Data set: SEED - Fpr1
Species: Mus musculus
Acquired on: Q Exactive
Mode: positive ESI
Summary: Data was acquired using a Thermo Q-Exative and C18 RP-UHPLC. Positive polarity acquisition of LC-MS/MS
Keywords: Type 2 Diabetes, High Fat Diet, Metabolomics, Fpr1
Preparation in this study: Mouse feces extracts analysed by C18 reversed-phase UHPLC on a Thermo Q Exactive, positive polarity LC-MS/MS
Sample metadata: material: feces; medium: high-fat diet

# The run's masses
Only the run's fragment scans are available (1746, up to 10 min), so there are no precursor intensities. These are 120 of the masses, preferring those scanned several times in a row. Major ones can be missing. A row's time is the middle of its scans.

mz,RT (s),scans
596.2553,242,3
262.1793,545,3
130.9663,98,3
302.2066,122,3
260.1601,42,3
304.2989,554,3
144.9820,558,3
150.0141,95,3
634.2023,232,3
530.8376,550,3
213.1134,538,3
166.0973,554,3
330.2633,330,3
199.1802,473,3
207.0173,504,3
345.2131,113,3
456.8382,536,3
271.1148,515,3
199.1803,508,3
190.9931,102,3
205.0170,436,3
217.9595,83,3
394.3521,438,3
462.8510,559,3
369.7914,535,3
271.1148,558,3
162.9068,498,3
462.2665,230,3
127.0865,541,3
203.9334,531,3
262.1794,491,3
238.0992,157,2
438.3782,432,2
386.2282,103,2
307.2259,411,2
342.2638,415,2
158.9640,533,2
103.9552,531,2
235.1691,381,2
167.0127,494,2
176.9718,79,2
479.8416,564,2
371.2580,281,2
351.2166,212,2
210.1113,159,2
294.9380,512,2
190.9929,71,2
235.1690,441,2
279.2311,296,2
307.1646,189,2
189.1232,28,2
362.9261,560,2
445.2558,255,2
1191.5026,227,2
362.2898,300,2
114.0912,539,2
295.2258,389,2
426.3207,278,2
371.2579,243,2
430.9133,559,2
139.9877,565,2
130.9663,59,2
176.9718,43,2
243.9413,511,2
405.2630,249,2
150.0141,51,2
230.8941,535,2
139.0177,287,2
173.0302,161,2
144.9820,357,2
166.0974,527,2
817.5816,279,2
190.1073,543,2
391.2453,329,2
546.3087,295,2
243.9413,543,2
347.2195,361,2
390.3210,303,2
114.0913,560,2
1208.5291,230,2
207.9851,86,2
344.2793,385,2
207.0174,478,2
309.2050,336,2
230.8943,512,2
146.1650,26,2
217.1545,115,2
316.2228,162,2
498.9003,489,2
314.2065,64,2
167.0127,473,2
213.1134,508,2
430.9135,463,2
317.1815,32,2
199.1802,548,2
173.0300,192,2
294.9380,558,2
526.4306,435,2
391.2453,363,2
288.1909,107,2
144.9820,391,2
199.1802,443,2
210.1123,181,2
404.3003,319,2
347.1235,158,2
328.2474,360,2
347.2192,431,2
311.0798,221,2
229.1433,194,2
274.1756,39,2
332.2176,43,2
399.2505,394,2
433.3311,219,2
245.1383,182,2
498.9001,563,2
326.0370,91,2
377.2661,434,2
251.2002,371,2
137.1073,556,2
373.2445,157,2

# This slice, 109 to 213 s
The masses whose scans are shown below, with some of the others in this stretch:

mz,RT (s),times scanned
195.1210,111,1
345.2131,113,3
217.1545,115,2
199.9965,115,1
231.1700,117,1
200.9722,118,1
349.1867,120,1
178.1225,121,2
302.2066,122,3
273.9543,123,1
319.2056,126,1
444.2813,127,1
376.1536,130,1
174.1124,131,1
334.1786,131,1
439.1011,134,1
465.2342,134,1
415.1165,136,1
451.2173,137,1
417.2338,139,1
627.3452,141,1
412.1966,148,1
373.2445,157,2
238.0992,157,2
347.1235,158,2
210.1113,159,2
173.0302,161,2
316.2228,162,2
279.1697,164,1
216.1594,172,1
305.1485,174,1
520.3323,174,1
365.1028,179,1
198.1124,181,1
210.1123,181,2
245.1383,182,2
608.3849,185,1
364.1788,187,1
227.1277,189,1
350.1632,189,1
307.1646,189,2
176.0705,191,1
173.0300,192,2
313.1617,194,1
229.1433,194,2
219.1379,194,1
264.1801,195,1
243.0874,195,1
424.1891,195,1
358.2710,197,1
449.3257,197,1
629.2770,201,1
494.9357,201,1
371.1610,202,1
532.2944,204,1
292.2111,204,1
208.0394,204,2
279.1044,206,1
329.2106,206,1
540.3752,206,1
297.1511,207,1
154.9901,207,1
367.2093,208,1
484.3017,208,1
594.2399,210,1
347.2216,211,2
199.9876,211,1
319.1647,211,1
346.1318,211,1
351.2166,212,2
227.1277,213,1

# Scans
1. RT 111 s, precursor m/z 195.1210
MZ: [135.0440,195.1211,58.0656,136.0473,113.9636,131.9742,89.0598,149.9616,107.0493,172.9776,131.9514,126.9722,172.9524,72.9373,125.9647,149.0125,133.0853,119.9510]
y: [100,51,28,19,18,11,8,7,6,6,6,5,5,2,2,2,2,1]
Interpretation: Tentatively (4-carboxyphenyl)methyl-trimethylazanium, C[N+](C)(C)Cc1ccc(C(=O)O)cc1 (C11H16NO2, [M]+). What was isolated is the M+1 isotope of that ion. (p = 0.52)

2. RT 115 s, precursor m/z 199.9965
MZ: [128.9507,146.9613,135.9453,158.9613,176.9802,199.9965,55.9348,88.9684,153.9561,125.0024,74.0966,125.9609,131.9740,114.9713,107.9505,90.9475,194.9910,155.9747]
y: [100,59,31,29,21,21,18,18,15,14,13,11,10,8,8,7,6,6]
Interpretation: Likely inorganic or metal-containing ion. (p = 0.80)

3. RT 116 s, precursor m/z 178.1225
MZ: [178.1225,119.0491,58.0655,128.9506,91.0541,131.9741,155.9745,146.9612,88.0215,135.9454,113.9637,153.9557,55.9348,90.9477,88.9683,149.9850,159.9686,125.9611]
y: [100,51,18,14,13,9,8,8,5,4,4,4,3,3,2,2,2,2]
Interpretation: Composition C11H16NO+; not identified further. (p = 1.00).
Chance of each structure for C11H16NO [M]+:
- (2-formylphenyl)methyl-trimethylazanium, C[N+](C)(C)Cc1ccccc1C=O: 0.28
- trimethyl(phenacyl)azanium, C[N+](C)(C)CC(=O)c1ccccc1: 0.17
- (3-formylphenyl)methyl-trimethylazanium, C[N+](C)(C)Cc1cccc(C=O)c1: 0.11
- (4-formylphenyl)methyl-trimethylazanium, C[N+](C)(C)Cc1ccc(C=O)cc1: 0.07
- other: 0.37
Annotated peaks:
- 58.0655 C3H8N+
- 91.0541 C7H7+ loss of C4H9NO
- 119.0491 C8H7O+ loss of C3H9N
- 178.1225 C11H16NO+ (precursor)

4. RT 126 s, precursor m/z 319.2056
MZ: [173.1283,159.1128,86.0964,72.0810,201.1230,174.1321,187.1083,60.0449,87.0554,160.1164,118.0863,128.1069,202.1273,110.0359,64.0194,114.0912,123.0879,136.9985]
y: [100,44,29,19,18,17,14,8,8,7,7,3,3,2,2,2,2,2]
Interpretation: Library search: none. No formula scored well. By mass alone: 173.1283 C8H17N2O2+, 159.1128 C7H15N2O2+, 118.0863 C5H12NO2+, 87.0554 C3H7N2O+, 86.0964 C5H12N+, 72.0810 C4H10N+, 60.0449 C2H6NO+. Often a marker: 86.0964 (leucine or isoleucine immonium); isomers are possible.

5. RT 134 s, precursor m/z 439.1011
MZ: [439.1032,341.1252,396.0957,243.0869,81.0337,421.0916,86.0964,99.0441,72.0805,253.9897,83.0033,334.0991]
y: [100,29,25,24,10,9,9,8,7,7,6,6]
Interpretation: C17H20N4O8P+; most likely C17H19N4O8P as [M+H]+. No structure assigned. (p = 0.87). Likely class: Pteridines and derivatives.
Chance of each structure:
- Cc1cc2nc3c(O)nc(=O)nc-3n(CC(O)C(O)C3COP(=O)(O)O3)c2cc1C as [M+H]+: 0.16
- flavin mononucleotide, Cc1cc2nc3c(O)nc(=O)nc-3n(CC(O)C(O)C(O)COP(=O)(O)O)c2cc1C as [M+H-H2O]+: 0.04
- other: 0.80
Annotated peaks:
- 72.0805 C4H10N+
- 81.0337 C5H5O+
- 86.0964 C5H12N+
- 99.0441 C5H7O2+
- 341.1252 C17H17N4O4+ loss of H3PO4
- 396.0957 C16H19N3O7P+ loss of HNCO
- 421.0916 C17H18N4O7P+ loss of H2O
- 439.1032 C17H20N4O8P+ (precursor)

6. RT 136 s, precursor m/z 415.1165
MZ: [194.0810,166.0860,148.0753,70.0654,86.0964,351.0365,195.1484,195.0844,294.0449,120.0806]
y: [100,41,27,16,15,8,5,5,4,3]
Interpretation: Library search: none. Candidate ion formulas, none certain: C17H23N2O8S+, score 0.75. Top candidate: [M+H]+ of C17H22N2O8S. If C17H23N2O8S+: assigned ions: 195.1484 C11H19N2O+, 194.0810 C10H12NO3+, 166.0860 C9H12NO2+, 148.0753 C9H10NO+, 86.0964 C5H12N+, 70.0654 C4H8N+.

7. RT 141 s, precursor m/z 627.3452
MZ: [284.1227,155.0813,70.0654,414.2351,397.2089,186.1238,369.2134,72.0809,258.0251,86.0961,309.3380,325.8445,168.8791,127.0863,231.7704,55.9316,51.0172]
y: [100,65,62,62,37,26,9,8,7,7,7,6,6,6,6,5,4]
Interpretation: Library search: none. No formula scored well. By mass alone: 155.0813 C7H11N2O2+, 86.0961 C5H12N+, 72.0809 C4H10N+, 70.0654 C4H8N+. Often a marker: 70.0654 (proline immonium); isomers are possible.

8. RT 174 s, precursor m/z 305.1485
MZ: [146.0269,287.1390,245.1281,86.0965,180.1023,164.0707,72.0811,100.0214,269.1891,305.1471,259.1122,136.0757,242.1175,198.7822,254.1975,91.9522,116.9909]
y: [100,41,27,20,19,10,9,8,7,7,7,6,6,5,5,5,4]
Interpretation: Composition C16H21N2O4+; not identified further. This scan alone may not settle the call. (p = 0.93).
Annotated peaks:
- 72.0811 C4H10N+
- 86.0965 C5H12N+
- 136.0757 C8H10NO+
- 164.0707 C9H10NO2+
- 180.1023 C10H14NO2+
- 242.1175 C15H16NO2+ loss of CH5NO2
- 245.1281 C14H17N2O2+ loss of C2H4O2
- 287.1390 C16H19N2O3+ loss of H2O
- 305.1471 C16H21N2O4+ (precursor)

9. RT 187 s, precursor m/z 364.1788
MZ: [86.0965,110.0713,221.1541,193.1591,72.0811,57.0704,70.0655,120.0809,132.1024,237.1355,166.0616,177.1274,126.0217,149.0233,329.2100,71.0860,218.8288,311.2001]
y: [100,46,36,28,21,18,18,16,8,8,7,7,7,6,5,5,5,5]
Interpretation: C16H30NO6S+; most likely C16H29NO6S as [M+H]+. No structure assigned. This scan alone may not settle the call. (p = 0.84).
Chance of each structure for C16H29NO6S [M+H]+:
- CCCCCC(=O)CCC(=O)CCCCC(=O)NCCS(=O)(=O)O (in silico): 0.12
- CCCCCC(=O)CCCC(=O)CCCC(=O)NCCS(=O)(=O)O (in silico): 0.03
- other: 0.85
Annotated peaks:
- 57.0704 C4H9+
- 70.0655 C4H8N+
- 71.0860 C5H11+
- 72.0811 C4H10N+
- 86.0965 C5H12N+
- 120.0809 C8H10N+
- 126.0217 C2H8NO3S+
- 132.1024 C6H14NO2+
- 149.0233 C8H5O3+
- 177.1274 C12H17O+
- 193.1591 C13H21O+
- 221.1541 C14H21O2+

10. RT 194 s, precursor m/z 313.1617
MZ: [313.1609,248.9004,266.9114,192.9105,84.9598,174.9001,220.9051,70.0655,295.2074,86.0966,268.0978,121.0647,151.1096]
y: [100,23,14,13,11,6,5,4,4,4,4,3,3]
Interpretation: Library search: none. No formula scored well. Precursor loses C6H10O5 to 151.1096. By mass alone: 121.0647 C8H9O+, 86.0966 C5H12N+, 70.0655 C4H8N+. Often a marker: 86.0966 (leucine or isoleucine immonium), 70.0655 (proline immonium); isomers are possible.

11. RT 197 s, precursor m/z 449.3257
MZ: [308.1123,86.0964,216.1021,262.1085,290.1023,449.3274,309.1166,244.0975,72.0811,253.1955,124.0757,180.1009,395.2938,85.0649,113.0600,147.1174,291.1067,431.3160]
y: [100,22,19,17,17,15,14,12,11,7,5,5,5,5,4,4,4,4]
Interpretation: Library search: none. No formula scored well. By mass alone: 124.0757 C7H10NO+, 86.0964 C5H12N+, 72.0811 C4H10N+. Often a marker: 86.0964 (leucine or isoleucine immonium); isomers are possible.

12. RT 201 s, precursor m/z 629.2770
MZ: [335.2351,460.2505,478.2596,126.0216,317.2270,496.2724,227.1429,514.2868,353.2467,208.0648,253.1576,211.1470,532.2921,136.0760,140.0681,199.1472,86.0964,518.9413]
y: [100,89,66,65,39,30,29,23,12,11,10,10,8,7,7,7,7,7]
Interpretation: Ion formula probably C26H49N2O11S2+. (p = 0.62).
Annotated peaks:
- 86.0964 C5H12N+
- 126.0216 C2H8NO3S+
- 136.0760 C8H10NO+
- 199.1472 C15H19+
- 227.1429 C16H19O+
- 335.2351 C16H35N2O3S+
- 460.2505 C23H40O7S+•
- 514.2868 C23H48NO7S2+
- 532.2921 C26H46NO8S+ loss of H3NO3S

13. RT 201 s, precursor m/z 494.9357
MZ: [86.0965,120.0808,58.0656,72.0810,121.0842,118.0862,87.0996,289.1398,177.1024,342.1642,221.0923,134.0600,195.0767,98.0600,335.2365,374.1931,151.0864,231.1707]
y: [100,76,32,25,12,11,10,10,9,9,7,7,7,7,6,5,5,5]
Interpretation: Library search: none. No formula scored well. By mass alone: 120.0808 C8H10N+, 118.0862 C5H12NO2+, 98.0600 C5H8NO+, 86.0965 C5H12N+, 72.0810 C4H10N+, 58.0656 C3H8N+. Often a marker: 120.0808 (phenylalanine immonium), 86.0965 (leucine or isoleucine immonium); isomers are possible.

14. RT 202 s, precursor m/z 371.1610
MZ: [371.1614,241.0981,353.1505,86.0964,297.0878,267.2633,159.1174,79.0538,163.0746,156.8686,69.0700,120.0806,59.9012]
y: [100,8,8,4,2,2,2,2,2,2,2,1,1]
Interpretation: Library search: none. Candidate ion formulas, none certain: C20H23N2O5+, score 0.36. Precursor loses H2O to 353.1505. By mass alone: 159.1174 C12H15+, 120.0806 C8H10N+, 86.0964 C5H12N+, 79.0538 C6H7+, 69.0700 C5H9+. Often a marker: 120.0806 (phenylalanine immonium), 86.0964 (leucine or isoleucine immonium); isomers are possible.

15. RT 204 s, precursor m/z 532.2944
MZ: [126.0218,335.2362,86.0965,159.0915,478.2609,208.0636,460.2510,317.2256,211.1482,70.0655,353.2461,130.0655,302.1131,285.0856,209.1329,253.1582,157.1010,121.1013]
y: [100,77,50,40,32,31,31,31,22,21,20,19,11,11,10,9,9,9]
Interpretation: C26H46NO8S+; most likely C26H45NO8S as [M+H]+. No structure assigned. (p = 0.90). Likely class: Steroids and steroid derivatives.
Chance of each structure for C26H45NO8S [M+H]+:
- CC(CCC(=O)NCCS(=O)(=O)O)C1CCC2(O)C3C(O)CC4CC(O)CC(O)C4(C)C3CCC12C: 0.04
- CC(CCC(=O)NCCS(=O)(=O)O)C1CCC2C3C(O)C(O)C4CC(O)CCC4(C)C3CC(O)C12C (in silico): 0.03
- CC(CCC(=O)NCCS(=O)(=O)O)C1C(O)CC2C3C(O)C(O)C4CC(O)CCC4(C)C3CCC21C (in silico): 0.03
- other: 0.90
Annotated peaks:
- 70.0655 C4H8N+
- 86.0965 C5H12N+
- 121.1013 C9H13+
- 126.0218 C2H8NO3S+
- 130.0655 C9H8N+
- 157.1010 C12H13+
- 208.0636 C7H14NO4S+
- 209.1329 C16H17+
- 211.1482 C16H19+
- 253.1582 C18H21O+
- 317.2256 C24H29+
- 335.2362 C24H31O+
- 353.2461 C24H33O2+
- 460.2510 C26H38NO4S+
- 478.2609 C26H40NO5S+ loss of 3 H2O

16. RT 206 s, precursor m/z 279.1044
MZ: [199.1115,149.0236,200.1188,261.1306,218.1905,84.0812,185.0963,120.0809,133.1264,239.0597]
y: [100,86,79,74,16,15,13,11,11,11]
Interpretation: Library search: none. No formula scored well.

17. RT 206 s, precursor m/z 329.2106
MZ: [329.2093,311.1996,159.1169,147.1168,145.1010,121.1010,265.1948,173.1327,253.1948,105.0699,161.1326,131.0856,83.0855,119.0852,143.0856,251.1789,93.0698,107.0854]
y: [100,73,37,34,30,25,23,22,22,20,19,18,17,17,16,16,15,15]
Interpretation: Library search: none. No formula scored well. Precursor loses H2O to 311.1996, CH2O2 + H2O to 265.1948. By mass alone: 173.1327 C13H17+, 161.1326 C12H17+, 159.1169 C12H15+, 147.1168 C11H15+, 145.1010 C11H13+, 143.0856 C11H11+, 131.0856 C10H11+, 121.1010 C9H13+, 119.0852 C9H11+, 107.0854 C8H11+, 105.0699 C8H9+, 93.0698 C7H9+, 83.0855 C6H11+.

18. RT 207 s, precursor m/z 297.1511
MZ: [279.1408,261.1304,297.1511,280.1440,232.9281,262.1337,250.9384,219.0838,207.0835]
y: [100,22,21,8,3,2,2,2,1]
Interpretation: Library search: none. Candidate ion formulas, none certain: C16H25O3S+, score 0.80. Top candidate: [M+H]+ of C16H24O3S. If C16H25O3S+: assigned ions: 279.1408 C16H23O2S+, 261.1304 C16H21OS+. Precursor loses H2O to 279.1408, 2 H2O to 261.1304.

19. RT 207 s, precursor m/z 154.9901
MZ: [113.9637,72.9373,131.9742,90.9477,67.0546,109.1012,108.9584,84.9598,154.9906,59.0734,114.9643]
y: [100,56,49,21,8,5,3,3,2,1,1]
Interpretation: Likely inorganic or metal-containing ion. (p = 0.80)

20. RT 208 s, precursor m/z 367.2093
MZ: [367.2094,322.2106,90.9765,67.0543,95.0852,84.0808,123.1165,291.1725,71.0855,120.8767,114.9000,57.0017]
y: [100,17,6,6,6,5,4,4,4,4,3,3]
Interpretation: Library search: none. No formula scored well. By mass alone: 123.1165 C9H15+, 95.0852 C7H11+, 84.0808 C5H10N+, 71.0855 C5H11+, 67.0543 C5H7+. Often a marker: 84.0808 (lysine or pipecolate immonium); isomers are possible.

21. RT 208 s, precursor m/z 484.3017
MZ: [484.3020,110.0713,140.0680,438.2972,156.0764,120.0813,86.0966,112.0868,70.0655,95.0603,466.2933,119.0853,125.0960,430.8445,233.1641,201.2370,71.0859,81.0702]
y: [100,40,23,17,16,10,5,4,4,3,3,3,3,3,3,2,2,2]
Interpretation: C24H42N3O7+; most likely C24H41N3O7 as [M+H]+. No structure assigned. (p = 0.75). Likely class: Carboxylic acids and derivatives. This scan alone may not settle the call.
Annotated peaks:
- 70.0655 C4H8N+
- 71.0859 C5H11+
- 81.0702 C6H9+
- 86.0966 C5H12N+
- 95.0603 C5H7N2+
- 110.0713 C5H8N3+
- 112.0868 C5H10N3+
- 119.0853 C9H11+
- 120.0813 C8H10N+
- 125.0960 C8H13O+
- 156.0764 C6H10N3O2+
- 233.1641 C14H21N2O+
- 438.2972 C23H40N3O5+ loss of CH2O2
- 484.3020 C24H42N3O7+ (precursor)

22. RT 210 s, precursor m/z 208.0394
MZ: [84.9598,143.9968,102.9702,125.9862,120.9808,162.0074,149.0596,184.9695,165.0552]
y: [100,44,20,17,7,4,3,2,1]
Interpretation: Probably not a sample metabolite as such: calcium adduct ion, CaC7H10N3O2+. (p = 0.80)

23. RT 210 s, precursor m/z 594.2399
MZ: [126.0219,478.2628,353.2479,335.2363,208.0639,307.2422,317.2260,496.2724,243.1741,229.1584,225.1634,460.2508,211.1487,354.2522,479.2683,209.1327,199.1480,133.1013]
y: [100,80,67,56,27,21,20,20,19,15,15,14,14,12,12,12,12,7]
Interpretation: C26H44NO10S2+; most likely C26H43NO10S2 as [M+H]+. No structure assigned. (p = 0.89). Likely class: Steroids and steroid derivatives.
Chance of each structure for C26H43NO10S2 [M+H]+:
- CC(CCC(=O)NCCS(=O)(=O)O)C1CCC2C3C(OS(=O)(=O)O)CC4CC(=O)CCC4(C)C3CC(O)C12C (in silico): 0.08
- CC(CCC(=O)NCCS(=O)(=O)O)C1CCC2C3C(O)C=C4CC(OS(=O)(=O)O)CCC4(C)C3CC(O)C12C: 0.07
- CC(CCC(=O)NCCS(=O)(=O)O)C1CCC2C3C(O)CC4CC(=O)CCC4(C)C3CC(OS(=O)(=O)O)C12C (in silico): 0.06
- other: 0.79
Annotated peaks:
- 126.0219 C2H8NO3S+
- 133.1013 C10H13+
- 199.1480 C15H19+
- 208.0639 C7H14NO4S+
- 209.1327 C16H17+
- 211.1487 C16H19+
- 225.1634 C17H21+
- 229.1584 C16H21O+
- 243.1741 C17H23O+
- 307.2422 C23H31+
- 317.2260 C24H29+
- 335.2363 C24H31O+
- 353.2479 C24H33O2+
- 460.2508 C23H40O7S+•
- 478.2628 C22H40NO10+
- 496.2724 C26H42NO6S+ loss of H2O4S

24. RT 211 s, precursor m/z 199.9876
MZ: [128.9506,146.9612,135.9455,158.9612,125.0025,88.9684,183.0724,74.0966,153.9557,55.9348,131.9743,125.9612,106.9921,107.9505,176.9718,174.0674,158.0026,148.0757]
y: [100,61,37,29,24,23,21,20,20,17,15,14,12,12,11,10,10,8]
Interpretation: Likely inorganic or metal-containing ion. (p = 0.80)

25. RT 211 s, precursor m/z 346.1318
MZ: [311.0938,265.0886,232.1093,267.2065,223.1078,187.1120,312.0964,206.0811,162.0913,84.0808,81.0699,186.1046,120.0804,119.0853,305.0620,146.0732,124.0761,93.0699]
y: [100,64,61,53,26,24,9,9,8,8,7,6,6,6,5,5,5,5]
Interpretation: C15H24NO6S+; most likely C15H20O6S as [M+NH4]+. No structure assigned. (p = 0.74).
Annotated peaks:
- 81.0699 C6H9+
- 93.0699 C7H9+
- 119.0853 C9H11+
- 162.0913 C10H12NO+
- 187.1120 C13H15O+
- 206.0811 C11H12NO3+
- 232.1093 C14H16O3+•
- 265.0886 C14H17O3S+
- 311.0938 C15H19O5S+ loss of H2O + NH3

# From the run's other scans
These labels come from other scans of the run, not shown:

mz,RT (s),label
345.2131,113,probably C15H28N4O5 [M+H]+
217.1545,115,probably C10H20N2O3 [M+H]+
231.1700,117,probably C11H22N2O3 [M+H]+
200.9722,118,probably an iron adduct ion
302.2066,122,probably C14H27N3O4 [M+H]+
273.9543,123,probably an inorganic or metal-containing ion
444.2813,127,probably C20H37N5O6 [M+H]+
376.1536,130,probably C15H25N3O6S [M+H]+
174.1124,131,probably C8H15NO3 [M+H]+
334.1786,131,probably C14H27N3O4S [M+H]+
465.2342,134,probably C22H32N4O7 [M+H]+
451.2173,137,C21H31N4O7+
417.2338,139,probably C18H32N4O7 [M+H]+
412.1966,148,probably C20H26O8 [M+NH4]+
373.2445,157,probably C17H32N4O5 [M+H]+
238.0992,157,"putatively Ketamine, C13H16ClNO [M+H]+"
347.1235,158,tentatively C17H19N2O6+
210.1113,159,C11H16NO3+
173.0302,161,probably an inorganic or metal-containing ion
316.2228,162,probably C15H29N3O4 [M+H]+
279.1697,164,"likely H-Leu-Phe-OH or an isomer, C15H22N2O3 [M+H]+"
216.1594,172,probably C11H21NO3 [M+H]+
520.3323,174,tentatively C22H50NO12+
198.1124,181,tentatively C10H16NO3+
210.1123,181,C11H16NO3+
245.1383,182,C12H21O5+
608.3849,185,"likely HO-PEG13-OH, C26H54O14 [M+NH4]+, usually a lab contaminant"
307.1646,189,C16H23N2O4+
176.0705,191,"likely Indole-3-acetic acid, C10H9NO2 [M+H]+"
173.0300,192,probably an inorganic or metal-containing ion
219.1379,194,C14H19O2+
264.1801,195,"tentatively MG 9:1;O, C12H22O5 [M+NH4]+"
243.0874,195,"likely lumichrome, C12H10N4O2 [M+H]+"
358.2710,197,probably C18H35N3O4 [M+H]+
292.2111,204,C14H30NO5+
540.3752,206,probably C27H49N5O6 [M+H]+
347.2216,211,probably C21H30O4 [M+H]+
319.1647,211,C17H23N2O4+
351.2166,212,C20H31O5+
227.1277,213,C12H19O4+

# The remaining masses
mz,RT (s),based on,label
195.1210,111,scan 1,perhaps an isotope peak of C11H16NO2+
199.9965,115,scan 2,probably an inorganic or metal-containing ion
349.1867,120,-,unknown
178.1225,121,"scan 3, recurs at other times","C11H16NO+ (perhaps background, or a peak's tail)"
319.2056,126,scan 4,unknown
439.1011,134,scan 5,probably C17H19N4O8P [M+H]+
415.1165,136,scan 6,unknown
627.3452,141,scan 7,unknown
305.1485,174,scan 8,probably C16H21N2O4+
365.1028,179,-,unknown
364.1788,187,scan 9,probably C16H29NO6S [M+H]+
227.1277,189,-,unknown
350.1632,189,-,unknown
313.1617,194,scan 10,unknown
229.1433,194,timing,probably [M+H-H2O]+ of the molecule that gives 264.1801 (tentatively MG 9:1;O)
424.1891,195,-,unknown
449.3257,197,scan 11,unknown
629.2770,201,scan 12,tentatively C26H49N2O11S2+
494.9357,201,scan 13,unknown
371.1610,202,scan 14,unknown
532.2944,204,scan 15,probably C26H45NO8S [M+H]+
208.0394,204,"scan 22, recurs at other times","probably a calcium adduct ion (perhaps background, or a peak's tail)"
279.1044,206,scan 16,unknown
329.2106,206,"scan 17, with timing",probably [M+H-H2O]+ of the molecule that gives 347.2216 (C21H30O4)
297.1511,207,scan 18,unknown
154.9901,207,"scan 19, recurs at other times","probably an inorganic or metal-containing ion (perhaps background, or a peak's tail)"
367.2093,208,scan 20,unknown
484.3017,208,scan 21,probably C24H41N3O7 [M+H]+
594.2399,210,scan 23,probably C26H43NO10S2 [M+H]+
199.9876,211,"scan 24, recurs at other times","probably an inorganic or metal-containing ion (perhaps background, or a peak's tail)"
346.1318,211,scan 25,probably C15H20O6S [M+NH4]+

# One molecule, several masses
- At 195 s, 2 masses probably come from one molecule, tentatively MG 9:1;O (C12H22O5): 264.1801 [M+NH4]+ and 229.1433 [M+H-H2O]+.
- At 211 s, 2 masses probably come from one molecule, C21H30O4: 347.2216 [M+H]+ and 329.2106 [M+H-H2O]+.